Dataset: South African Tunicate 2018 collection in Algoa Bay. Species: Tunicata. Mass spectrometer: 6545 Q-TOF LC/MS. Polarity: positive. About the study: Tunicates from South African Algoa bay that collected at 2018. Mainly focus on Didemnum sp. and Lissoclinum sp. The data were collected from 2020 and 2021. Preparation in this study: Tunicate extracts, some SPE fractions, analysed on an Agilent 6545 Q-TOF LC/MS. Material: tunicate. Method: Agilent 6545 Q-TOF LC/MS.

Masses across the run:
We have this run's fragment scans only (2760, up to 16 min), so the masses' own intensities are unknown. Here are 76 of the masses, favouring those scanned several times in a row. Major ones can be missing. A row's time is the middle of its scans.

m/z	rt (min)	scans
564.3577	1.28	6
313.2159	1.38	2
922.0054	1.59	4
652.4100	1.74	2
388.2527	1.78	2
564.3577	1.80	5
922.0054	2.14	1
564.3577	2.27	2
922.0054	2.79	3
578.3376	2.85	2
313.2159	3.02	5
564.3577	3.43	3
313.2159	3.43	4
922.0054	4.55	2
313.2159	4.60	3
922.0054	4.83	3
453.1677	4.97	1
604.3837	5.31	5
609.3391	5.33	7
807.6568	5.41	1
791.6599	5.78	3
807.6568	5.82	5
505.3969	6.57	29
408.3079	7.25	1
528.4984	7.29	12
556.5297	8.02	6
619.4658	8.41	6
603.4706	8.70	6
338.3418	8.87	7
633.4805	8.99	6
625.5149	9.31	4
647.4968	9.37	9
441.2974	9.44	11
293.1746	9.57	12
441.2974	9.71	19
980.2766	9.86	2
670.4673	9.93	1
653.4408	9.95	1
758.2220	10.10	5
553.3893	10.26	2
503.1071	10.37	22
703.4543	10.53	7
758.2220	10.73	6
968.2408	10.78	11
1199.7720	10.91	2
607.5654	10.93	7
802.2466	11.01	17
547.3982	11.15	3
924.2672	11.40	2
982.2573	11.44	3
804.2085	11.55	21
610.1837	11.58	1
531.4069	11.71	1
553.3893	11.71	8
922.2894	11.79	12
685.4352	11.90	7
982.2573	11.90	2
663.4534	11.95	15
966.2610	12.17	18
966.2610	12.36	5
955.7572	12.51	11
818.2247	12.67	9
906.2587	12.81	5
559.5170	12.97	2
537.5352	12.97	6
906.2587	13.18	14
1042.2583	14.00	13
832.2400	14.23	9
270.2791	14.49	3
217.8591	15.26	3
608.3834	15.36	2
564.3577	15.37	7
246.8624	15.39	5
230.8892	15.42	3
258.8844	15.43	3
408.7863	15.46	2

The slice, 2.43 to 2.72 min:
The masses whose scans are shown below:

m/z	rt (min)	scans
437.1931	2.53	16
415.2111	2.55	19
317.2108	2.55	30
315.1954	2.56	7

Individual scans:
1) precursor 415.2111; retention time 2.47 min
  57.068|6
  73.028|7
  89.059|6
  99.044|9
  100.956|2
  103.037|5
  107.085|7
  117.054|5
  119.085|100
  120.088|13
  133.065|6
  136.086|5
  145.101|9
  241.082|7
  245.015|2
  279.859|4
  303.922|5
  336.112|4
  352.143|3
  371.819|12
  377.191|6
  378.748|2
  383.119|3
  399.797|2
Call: C24H31O6+; most likely C24H30O6 as [M+H]+. No structure assigned.

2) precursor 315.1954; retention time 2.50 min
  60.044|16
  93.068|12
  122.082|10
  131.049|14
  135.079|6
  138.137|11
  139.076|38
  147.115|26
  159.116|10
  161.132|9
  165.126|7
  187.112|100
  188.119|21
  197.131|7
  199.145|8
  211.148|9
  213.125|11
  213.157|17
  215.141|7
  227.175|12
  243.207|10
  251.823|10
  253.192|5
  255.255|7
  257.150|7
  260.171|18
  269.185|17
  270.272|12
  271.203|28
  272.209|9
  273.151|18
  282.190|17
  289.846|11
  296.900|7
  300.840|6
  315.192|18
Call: Peaks explained: 187.112 C13H15O+, 139.076 C8H11O2+. C20H27O3+; most likely C20H26O3 as [M+H]+. No structure assigned.

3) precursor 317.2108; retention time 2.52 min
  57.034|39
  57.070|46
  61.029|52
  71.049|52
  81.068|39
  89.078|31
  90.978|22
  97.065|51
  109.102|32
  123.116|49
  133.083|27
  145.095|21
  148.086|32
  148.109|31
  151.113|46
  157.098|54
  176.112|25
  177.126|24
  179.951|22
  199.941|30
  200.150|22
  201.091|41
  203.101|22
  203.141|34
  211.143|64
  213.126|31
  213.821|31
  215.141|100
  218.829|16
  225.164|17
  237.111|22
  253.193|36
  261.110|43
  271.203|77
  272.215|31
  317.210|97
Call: Tentative composition C20H29O3+.

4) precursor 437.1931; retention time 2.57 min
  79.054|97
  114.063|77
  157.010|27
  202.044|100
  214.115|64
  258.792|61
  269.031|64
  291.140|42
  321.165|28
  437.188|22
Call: Tentative composition C24H30NaO6+. This scan alone may not settle the call.

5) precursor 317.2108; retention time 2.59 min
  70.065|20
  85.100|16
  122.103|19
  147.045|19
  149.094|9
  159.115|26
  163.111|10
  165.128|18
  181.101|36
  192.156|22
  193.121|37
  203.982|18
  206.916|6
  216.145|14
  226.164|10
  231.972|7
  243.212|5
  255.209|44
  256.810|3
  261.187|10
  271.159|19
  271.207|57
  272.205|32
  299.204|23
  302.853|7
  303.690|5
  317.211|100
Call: Small ions: 85.100 C6H13+, 70.065 C4H8N+.

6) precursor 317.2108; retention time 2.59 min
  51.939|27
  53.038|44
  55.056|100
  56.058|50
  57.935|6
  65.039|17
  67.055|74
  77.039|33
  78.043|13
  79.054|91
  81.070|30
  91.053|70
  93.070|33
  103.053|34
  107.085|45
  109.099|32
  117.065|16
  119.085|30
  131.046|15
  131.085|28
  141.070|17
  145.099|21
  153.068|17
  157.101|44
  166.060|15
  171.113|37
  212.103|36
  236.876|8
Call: Composition C20H29O3+; not identified further.

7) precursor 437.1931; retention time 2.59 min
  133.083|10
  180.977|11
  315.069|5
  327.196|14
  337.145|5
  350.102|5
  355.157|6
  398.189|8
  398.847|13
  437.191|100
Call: Tentative composition C24H30NaO6+. This scan alone may not settle the call.

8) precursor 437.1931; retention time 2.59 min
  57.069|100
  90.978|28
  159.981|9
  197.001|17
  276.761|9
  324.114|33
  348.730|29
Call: Tentative composition C24H30NaO6+. This scan alone may not settle the call.
Possible structures for C24H30O6 [M+Na]+ (probability): Eplerenone, COC(=O)C1CC2=CC(=O)CCC2(C)C23OC2CC2(C)C(CCC24CCC(=O)O4)C13 12%; something else 88%

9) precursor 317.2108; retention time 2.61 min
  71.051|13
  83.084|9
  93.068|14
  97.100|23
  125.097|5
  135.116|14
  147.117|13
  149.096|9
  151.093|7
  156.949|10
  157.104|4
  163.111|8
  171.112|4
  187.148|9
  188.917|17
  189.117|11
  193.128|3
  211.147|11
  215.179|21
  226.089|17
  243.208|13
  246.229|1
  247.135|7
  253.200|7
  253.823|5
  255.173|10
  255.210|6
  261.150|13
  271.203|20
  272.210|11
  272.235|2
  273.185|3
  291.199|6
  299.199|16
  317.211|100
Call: C20H29O3+; most likely C20H28O3 as [M+H]+. No structure assigned.

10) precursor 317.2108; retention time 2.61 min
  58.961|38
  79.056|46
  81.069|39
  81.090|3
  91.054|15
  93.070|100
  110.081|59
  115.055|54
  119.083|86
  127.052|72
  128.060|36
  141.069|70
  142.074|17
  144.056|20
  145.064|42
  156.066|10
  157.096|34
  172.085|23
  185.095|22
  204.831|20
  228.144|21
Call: C20H29O3+; most likely C20H28O3 as [M+H]+. No structure assigned. Some main peaks are unassigned, so the spectrum may be mixed.

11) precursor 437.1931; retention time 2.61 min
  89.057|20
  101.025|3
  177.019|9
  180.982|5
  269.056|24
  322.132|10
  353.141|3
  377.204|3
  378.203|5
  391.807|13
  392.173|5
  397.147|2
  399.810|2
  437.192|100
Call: Tentative composition C24H30NaO6+. This scan alone may not settle the call.

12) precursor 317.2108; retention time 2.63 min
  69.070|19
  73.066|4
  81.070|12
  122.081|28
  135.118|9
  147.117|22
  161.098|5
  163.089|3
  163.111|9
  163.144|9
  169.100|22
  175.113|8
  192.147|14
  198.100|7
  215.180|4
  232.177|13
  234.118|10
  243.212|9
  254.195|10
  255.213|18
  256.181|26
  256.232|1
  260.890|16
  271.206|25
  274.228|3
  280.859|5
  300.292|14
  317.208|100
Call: Neutral losses: CH2O2 to 271.206. Small ions: 169.100 C13H13+, 147.117 C11H15+, 135.118 C10H15+, 81.070 C6H9+, 69.070 C5H9+.

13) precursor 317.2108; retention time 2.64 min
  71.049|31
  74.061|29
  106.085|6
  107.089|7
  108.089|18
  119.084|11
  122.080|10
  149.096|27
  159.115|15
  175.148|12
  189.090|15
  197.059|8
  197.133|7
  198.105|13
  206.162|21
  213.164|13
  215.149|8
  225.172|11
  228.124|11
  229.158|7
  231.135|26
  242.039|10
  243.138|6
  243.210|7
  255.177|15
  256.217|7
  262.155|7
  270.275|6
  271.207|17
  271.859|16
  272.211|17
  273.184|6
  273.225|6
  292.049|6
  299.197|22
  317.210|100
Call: Neutral losses: C2H2O3 to 243.210. Composition C20H29O3+; not identified further.

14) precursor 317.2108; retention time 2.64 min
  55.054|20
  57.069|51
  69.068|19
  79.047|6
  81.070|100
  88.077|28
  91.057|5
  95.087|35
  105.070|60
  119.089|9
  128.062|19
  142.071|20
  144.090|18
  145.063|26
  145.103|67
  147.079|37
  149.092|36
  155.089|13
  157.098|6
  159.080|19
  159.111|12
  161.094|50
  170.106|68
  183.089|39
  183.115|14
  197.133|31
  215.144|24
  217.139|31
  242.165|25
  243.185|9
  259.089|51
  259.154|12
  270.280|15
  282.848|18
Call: Composition C20H29O3+; not identified further. Some main peaks are unassigned, so the spectrum may be mixed.

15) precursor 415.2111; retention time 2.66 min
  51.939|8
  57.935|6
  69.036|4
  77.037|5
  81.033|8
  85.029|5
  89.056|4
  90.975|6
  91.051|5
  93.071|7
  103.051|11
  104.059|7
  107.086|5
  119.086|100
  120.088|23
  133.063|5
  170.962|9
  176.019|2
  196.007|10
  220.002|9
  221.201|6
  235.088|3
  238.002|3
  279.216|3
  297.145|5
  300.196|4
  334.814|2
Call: Tentative composition C24H31O6+.
Possible structures for C24H30O6 [M+H]+ (probability): Austinoneol, C=C1C2(C)CC3=C(C)C4(C=CC(=O)OC4(C)C)CCC3(C)C1(C(=O)OC)C(=O)C2O 10%; something else 90%

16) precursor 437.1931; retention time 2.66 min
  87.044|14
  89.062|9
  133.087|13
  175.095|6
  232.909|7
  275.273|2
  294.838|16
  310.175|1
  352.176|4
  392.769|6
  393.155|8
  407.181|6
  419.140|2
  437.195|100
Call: Neutral losses: CH2O to 407.181. Composition C24H30NaO6+; not identified further. This scan alone may not settle the call.

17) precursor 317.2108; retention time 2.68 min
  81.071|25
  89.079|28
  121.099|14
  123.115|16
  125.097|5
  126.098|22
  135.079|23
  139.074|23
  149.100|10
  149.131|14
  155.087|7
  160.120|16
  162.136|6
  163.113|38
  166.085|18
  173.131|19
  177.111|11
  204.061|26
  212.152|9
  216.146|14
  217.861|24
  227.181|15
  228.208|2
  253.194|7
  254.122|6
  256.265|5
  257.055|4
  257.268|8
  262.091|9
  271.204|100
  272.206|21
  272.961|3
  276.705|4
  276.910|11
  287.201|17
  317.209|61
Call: C20H29O3+; most likely C20H28O3 as [M+H]+. No structure assigned.

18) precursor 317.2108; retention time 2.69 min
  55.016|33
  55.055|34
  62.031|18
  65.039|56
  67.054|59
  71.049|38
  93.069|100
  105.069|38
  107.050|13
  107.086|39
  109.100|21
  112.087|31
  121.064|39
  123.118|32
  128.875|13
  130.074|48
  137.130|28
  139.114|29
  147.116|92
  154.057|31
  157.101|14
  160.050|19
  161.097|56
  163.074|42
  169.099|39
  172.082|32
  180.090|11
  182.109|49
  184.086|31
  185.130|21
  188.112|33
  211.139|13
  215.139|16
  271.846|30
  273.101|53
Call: Assigned product ions: 147.116 C11H15+, 93.069 C7H9+, 67.054 C5H7+, 65.039 C5H5+. C20H29O3+; most likely C20H28O3 as [M+H]+. No structure assigned.
Possible structures for C20H28O3 [M+H]+ (probability): Petasin, C=C(C)C1CC2(C)C(=CC1=O)CCC(OC(=O)C(C)=CC)C2C 46%; hydroxyretinoate, CC(C=CC1=C(C)C(O)CCC1(C)C)=CC=CC(C)=CC(=O)O 12%; C=CCC1CC2(C)C(=CC1=O)CCC(OC(=O)C(C)=CC)C2C 4%; C=C(C)C1CC2(C)C(=CC1=O)CCC(OC(=O)C=C(C)C)C2C 4%; something else 34%

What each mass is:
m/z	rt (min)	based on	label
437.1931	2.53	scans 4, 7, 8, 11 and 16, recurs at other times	tentatively C24H30NaO6+ (perhaps background, or a peak's tail)
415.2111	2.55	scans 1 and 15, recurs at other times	probably C24H30O6 [M+H]+ (perhaps background, or a peak's tail)
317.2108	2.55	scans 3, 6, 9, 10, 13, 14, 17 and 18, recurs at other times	probably C20H28O3 [M+H]+ (perhaps background, or a peak's tail)
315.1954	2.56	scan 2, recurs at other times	probably C20H26O3 [M+H]+ (perhaps background, or a peak's tail)